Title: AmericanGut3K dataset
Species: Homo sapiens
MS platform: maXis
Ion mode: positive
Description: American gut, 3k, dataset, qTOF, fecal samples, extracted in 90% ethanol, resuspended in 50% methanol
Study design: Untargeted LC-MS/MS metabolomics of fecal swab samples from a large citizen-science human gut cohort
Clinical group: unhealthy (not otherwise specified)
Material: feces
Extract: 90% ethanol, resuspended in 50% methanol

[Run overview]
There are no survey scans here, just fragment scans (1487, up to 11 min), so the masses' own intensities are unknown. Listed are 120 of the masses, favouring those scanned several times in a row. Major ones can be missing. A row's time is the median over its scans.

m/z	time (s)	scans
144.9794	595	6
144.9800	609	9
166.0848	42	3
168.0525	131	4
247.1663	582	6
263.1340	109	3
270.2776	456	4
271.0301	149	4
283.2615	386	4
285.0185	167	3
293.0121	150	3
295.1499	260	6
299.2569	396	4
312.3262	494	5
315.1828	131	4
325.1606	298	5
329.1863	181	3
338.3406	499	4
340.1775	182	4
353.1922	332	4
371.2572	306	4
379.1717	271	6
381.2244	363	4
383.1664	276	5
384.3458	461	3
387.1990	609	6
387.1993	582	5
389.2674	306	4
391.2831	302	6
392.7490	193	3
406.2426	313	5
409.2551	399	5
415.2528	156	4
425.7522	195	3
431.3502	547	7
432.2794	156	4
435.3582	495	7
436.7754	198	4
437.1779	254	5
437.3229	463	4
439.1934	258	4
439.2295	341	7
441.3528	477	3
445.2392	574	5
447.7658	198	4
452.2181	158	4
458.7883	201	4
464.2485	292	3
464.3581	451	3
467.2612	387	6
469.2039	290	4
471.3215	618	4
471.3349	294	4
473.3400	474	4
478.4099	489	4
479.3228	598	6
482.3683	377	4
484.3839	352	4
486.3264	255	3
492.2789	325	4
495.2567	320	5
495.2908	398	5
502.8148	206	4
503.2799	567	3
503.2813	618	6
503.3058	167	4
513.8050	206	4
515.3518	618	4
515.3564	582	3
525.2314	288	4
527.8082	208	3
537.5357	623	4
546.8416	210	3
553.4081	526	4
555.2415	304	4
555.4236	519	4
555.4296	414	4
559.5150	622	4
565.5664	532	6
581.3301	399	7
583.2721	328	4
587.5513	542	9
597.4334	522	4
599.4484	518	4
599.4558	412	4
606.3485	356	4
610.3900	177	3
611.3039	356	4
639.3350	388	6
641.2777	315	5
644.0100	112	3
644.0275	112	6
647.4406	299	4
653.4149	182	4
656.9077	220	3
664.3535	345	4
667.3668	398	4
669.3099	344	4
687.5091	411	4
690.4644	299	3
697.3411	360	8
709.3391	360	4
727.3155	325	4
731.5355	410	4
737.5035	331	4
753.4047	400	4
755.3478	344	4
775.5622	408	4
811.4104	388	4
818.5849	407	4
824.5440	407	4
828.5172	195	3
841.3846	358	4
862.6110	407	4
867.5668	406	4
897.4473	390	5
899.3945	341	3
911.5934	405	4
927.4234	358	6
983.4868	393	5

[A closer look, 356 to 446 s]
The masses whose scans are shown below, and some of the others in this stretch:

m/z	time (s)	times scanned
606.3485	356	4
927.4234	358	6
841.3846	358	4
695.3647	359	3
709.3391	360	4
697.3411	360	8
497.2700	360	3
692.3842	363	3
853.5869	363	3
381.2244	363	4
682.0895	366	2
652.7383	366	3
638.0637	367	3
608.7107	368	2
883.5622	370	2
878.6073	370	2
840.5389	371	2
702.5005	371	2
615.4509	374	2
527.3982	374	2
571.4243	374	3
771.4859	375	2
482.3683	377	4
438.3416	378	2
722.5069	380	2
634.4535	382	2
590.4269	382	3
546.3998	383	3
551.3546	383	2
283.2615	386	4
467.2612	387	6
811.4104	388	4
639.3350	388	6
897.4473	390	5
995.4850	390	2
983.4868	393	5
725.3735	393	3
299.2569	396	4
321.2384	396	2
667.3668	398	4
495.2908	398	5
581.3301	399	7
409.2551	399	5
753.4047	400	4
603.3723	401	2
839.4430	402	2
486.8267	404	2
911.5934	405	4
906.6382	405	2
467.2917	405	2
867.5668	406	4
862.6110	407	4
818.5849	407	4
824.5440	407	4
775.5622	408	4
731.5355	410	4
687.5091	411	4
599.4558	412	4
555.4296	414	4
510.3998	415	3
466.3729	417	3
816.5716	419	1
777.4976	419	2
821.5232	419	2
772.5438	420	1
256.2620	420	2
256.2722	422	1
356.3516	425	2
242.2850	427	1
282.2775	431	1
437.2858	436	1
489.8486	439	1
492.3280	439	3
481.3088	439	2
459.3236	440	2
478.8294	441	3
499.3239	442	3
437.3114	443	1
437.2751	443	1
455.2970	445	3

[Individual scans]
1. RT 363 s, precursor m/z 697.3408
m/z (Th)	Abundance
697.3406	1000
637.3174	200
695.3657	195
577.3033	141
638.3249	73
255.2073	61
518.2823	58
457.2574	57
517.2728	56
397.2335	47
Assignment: Ion formula probably C33H54NaO14+. This scan alone may not settle the call. Confidence 0.81.
Peaks: 697.3406 precursor | 637.3174 C31H50NaO12+ loss of C2H4O2 | 518.2823 C27H43NaO8+• | 517.2728 C27H42NaO8+ loss of C6H12O6 | 457.2574 C25H38NaO6+ | 397.2335 C23H34NaO4+

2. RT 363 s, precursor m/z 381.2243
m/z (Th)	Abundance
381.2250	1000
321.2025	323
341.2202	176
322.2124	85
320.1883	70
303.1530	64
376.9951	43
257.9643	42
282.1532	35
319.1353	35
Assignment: Ion formula probably C19H34NaO6+. This scan alone may not settle the call.

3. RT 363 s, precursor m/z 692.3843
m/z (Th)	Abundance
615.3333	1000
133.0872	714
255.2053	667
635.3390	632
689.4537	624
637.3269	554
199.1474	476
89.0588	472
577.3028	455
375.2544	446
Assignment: Ion formula probably C33H58NO14+. This scan alone may not settle the call. Confidence 0.78.
Peaks: 637.3269 C29H51NO14+• | 615.3333 C31H51O12+ loss of C2H7NO2 | 577.3028 C31H45O10+ | 199.1474 C15H19+ | 89.0588 C4H9O2+

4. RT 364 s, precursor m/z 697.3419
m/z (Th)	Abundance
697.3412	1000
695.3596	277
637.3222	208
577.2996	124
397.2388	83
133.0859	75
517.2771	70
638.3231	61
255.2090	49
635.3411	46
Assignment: Ion formula probably C33H54NaO14+. This scan alone may not settle the call. Confidence 0.81.
Peaks: 697.3412 precursor | 635.3411 C32H52NaO11+ loss of CH2O3 | 517.2771 C27H42NaO8+ loss of C6H12O6

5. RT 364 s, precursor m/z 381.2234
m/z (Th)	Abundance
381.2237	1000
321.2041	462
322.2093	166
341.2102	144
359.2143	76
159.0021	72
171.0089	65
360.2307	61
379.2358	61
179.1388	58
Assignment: Ion formula probably C19H34NaO6+. This scan alone may not settle the call.

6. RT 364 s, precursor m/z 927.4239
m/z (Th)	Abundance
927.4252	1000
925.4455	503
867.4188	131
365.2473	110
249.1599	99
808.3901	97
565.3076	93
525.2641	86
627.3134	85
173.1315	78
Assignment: Fragments with one fitting formula: 173.1315 C13H17+.

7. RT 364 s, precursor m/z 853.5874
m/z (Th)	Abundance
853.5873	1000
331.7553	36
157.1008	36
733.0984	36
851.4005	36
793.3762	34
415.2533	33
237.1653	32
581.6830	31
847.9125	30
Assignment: Ion formula probably C42H86NaO15+. Another ion of the same compound would help confirm this.

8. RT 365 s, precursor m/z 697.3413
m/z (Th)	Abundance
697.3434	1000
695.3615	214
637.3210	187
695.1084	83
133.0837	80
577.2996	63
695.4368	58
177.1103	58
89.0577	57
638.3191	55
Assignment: Ion formula probably C33H54NaO14+. This scan alone may not settle the call.

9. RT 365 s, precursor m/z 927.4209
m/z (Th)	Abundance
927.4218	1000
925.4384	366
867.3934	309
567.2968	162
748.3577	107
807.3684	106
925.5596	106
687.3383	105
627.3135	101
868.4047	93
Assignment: No annotation.

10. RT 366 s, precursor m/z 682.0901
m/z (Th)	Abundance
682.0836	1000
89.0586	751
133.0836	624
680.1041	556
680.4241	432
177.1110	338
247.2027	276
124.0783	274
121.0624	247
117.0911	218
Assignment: Fragments with one fitting formula: 117.0911 C6H13O2+, 89.0586 C4H9O2+. Often a marker: 89.0586 (polyethylene glycol unit); isomers are possible.

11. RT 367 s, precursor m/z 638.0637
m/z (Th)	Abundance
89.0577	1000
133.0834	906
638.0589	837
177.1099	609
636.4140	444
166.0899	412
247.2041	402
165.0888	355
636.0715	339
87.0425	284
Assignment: No confident match or formula.

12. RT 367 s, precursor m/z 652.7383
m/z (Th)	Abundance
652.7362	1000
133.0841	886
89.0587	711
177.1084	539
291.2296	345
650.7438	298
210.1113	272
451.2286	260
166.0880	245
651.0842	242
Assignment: Fragments with one fitting formula: 89.0587 C4H9O2+. Often a marker: 89.0587 (polyethylene glycol unit); isomers are possible.

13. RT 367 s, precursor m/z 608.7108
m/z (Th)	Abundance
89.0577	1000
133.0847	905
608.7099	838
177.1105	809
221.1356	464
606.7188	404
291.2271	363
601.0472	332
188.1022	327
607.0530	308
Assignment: No annotation.

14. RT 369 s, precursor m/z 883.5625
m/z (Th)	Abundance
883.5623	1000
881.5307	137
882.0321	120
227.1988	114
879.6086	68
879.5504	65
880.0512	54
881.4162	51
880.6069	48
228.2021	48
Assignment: Ion formula probably C42H84NaO17+.

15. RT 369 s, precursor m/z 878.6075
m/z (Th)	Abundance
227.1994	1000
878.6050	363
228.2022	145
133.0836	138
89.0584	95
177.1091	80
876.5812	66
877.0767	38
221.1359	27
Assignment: Ion formula probably C42H88NO17+. Another ion of the same compound would help confirm this. Confidence 0.55.
Peaks: 878.6050 precursor | 227.1994 C14H27O2+

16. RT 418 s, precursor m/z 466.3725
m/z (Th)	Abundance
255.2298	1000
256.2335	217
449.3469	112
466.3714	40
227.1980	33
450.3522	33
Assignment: Tentatively CCCCCCCCCCCCCC(=O)OCCOCCOCCOCCOCCO or a related isomer (C24H48O7, [M+NH4]+). Confidence 0.67.
Peaks: 466.3714 precursor | 449.3469 C24H49O7+ loss of NH3 | 255.2298 C16H31O2+

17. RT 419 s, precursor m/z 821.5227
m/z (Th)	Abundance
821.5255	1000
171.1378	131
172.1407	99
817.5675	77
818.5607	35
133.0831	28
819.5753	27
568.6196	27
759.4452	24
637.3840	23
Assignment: Ion formula probably C40H78NaO15+. This scan alone may not settle the call.

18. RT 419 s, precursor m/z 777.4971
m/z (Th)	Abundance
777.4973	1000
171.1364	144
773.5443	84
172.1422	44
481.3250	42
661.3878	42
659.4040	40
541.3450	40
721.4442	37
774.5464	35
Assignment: Ion formula probably C38H74NaO14+. This scan alone may not settle the call.

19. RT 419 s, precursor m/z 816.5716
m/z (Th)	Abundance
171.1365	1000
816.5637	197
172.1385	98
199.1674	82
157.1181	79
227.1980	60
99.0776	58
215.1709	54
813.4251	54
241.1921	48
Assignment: Tentatively CCCCCCCC(=O)OCCOCCOCCOCCOCCOCCOCCOCCOCCOCCOCCOCCOC(=O)CCCCCCC or a related isomer (C40H78O15, [M+NH4]+). This scan alone may not settle the call. Confidence 0.51.
Chance of each structure for C40H78O15 [M+NH4]+: 0.35 CCCCCCCC(=O)OCCOCCOCCOCCOCCOCCOCCOCCOCCOCCOCCOCCOC(=O)CCCCCCC | 0.09 CCCCCCCCCC(=O)OCCOCCOCCOCCOCCOCCOCCOCCOCCOCCOCCOCCOC(=O)CCCCC | 0.09 CCCCC(CC)C(=O)OCCOCCOCCOCCOCCOCCOCCOCCOCCOCCOCCOCCOC(=O)C(CC)CCCC | 0.07 CCCCCCCC(=O)OCCOCCOCCOCCOCCOCCOCCOCCOCCOCCOCCOCCOC(=O)C(CC)CCCC | 0.40 none of these
Peaks: 816.5637 precursor | 171.1365 C10H19O2+

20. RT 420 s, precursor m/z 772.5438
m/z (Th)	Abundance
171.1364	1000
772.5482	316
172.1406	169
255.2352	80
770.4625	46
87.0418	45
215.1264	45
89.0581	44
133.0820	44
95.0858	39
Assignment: Composition C38H78NO14+; not identified further. This scan alone may not settle the call.

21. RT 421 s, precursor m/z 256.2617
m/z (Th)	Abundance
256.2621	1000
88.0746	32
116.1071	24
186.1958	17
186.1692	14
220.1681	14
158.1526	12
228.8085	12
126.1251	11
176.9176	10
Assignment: Composition C16H34NO+; not identified further. This scan alone may not settle the call.

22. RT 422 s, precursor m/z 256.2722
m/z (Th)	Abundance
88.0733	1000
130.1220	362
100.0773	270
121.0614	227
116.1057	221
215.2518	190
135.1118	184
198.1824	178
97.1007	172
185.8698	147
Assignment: Not annotated.

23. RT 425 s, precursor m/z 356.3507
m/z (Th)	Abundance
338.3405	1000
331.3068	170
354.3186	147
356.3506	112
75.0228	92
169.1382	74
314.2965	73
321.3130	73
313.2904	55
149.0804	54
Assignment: C22H46NO2+; most likely C22H45NO2 as [M+H]+. No structure assigned. Confidence 0.75.
Peaks: 356.3506 precursor | 338.3405 C22H44NO+ loss of H2O | 321.3130 C22H41O+ loss of H2O + NH3

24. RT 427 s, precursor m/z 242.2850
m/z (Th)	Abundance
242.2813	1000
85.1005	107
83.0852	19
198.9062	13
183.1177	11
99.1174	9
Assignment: Tentative formulas, best first: C16H36N+ 0.70. Assuming C16H36N+: fragment formulas: 99.1174 C7H15+, 85.1005 C6H13+, 83.0852 C6H11+.

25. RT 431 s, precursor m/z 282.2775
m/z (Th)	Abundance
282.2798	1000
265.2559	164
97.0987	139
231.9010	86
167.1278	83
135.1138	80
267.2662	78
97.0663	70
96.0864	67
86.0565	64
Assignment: Composition C18H36NO+; not identified further. This scan alone may not settle the call.

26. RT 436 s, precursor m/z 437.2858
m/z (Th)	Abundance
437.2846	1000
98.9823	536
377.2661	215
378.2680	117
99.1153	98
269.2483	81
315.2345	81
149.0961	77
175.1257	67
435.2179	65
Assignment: Ion formula probably C23H42NaO6+. This scan alone may not settle the call.

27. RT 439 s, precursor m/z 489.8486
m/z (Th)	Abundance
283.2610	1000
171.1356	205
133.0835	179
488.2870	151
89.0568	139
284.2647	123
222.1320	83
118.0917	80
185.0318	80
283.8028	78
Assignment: No annotation.

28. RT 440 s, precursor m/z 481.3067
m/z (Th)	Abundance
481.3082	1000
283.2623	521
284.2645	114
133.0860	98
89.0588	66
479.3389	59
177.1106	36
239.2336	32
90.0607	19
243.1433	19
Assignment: Fragments with one fitting formula: 89.0588 C4H9O2+.

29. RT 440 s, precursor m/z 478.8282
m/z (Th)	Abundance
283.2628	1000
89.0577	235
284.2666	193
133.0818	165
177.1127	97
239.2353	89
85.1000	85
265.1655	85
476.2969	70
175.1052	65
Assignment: Fragments with one fitting formula: 85.1000 C6H13+.

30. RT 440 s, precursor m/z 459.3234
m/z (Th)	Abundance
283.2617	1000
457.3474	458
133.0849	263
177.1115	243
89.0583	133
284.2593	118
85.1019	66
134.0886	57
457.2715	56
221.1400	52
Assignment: Ion formula probably C27H43N2O4+. This scan alone may not settle the call. Confidence 0.69.
Peaks: 284.2593 C17H34NO2+ loss of C10H9NO2 | 283.2617 C18H35O2+ loss of C9H8N2O2 | 85.1019 C6H13+

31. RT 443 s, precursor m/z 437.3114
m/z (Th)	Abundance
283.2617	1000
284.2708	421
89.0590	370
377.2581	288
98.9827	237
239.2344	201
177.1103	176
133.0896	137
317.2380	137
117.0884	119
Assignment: Ion formula probably C22H45O8+. Confidence 0.52.
Peaks: 283.2617 C18H35O2+ loss of C4H10O6 | 89.0590 C4H9O2+

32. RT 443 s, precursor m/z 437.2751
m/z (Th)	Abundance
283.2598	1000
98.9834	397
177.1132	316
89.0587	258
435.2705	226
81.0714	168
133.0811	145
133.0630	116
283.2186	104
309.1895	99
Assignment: Fragments with one fitting formula: 89.0587 C4H9O2+. Often a marker: 89.0587 (polyethylene glycol unit); isomers are possible.

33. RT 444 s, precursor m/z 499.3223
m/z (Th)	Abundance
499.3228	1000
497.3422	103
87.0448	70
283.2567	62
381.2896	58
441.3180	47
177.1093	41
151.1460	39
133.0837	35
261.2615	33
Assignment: Ion formula probably C29H48NaO3S+. Another ion of the same compound would help confirm this.

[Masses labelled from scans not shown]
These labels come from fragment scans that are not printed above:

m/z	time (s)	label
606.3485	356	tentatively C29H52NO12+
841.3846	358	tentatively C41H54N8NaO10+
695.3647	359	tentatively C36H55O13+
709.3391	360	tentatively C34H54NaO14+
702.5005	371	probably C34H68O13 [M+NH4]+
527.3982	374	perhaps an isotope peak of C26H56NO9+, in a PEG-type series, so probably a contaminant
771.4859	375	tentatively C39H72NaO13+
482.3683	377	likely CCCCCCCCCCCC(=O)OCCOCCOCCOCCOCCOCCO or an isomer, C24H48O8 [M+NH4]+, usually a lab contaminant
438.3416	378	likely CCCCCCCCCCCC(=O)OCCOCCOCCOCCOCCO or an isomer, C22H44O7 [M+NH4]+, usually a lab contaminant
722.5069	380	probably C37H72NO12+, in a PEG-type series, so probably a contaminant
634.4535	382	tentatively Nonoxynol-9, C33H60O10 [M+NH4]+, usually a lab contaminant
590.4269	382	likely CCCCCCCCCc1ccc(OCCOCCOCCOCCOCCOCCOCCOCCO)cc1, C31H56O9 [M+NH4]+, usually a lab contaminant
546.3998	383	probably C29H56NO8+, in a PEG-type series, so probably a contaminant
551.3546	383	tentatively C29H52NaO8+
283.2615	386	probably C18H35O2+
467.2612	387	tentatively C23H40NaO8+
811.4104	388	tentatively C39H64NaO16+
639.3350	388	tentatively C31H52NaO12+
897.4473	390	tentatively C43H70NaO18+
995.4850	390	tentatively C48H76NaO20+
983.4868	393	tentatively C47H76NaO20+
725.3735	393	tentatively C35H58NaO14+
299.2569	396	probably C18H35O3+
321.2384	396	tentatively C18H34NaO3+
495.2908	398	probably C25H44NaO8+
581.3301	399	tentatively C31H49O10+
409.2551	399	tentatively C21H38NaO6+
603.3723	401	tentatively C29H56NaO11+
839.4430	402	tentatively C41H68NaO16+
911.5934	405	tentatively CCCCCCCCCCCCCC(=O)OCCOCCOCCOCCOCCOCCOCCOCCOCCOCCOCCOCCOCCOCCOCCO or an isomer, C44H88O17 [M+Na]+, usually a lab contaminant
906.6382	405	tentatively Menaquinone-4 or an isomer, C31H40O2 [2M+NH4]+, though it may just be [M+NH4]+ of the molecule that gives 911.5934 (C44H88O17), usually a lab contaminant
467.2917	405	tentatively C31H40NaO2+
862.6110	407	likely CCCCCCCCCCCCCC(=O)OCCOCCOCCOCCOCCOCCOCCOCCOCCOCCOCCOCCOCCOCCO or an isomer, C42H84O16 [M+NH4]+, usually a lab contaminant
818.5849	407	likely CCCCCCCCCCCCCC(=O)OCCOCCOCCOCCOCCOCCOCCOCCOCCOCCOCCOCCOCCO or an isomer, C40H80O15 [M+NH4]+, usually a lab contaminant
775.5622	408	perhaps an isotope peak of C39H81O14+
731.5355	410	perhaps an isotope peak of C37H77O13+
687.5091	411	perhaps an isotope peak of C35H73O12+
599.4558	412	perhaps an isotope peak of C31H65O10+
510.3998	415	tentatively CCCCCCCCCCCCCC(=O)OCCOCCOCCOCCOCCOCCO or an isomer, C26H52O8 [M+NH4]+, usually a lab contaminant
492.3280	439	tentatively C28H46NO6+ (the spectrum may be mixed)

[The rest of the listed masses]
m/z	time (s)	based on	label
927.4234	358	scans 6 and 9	unknown
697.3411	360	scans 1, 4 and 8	tentatively C33H54NaO14+
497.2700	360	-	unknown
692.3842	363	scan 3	tentatively C33H58NO14+
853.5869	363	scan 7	tentatively C42H86NaO15+
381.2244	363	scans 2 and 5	tentatively C19H34NaO6+
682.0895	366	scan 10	unknown
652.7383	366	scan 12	unknown
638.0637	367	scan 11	unknown
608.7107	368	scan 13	unknown
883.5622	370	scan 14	tentatively C42H84NaO17+
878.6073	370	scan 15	tentatively C42H88NO17+
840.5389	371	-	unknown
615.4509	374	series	likely a PEG-type polymer or detergent, one of a series 44.026 Da apart in neutral mass
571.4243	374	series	likely a PEG-type polymer or detergent, one of a series 44.026 Da apart in neutral mass
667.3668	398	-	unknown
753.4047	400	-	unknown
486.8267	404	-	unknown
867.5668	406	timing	probably [M+Na]+ of the molecule that gives 862.6110 (C42H84O16), usually a lab contaminant
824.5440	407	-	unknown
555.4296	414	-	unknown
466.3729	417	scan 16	tentatively CCCCCCCCCCCCCC(=O)OCCOCCOCCOCCOCCO or an isomer, C24H48O7 [M+NH4]+, usually a lab contaminant
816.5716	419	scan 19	tentatively CCCCCCCC(=O)OCCOCCOCCOCCOCCOCCOCCOCCOCCOCCOCCOCCOC(=O)CCCCCCC or an isomer, C40H78O15 [M+NH4]+, usually a lab contaminant
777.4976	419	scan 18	tentatively C38H74NaO14+
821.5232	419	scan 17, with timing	probably [M+Na]+ of the molecule that gives 816.5716 (C40H78O15), usually a lab contaminant
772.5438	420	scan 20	probably C38H78NO14+
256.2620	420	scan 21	probably C16H34NO+
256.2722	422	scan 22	unknown
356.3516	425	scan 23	probably C22H45NO2 [M+H]+
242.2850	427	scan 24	unknown
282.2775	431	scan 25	probably C18H36NO+
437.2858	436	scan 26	tentatively C23H42NaO6+
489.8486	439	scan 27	unknown
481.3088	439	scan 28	unknown
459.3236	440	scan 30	tentatively C27H43N2O4+
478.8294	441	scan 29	unknown
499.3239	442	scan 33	tentatively C29H48NaO3S+
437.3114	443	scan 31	tentatively C22H45O8+
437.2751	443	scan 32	unknown
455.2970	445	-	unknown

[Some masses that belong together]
- At 407 s, 2 masses probably come from one molecule, likely CCCCCCCCCCCCCC(=O)OCCOCCOCCOCCOCCOCCOCCOCCOCCOCCOCCOCCOCCOCCO or an isomer (C42H84O16), usually a lab contaminant: 862.6110 [M+NH4]+ and 867.5668 [M+Na]+.
- At 419 s, 2 masses probably come from one molecule, tentatively CCCCCCCC(=O)OCCOCCOCCOCCOCCOCCOCCOCCOCCOCCOCCOCCOC(=O)CCCCCCC or an isomer (C40H78O15), usually a lab contaminant: 816.5716 [M+NH4]+ and 821.5232 [M+Na]+.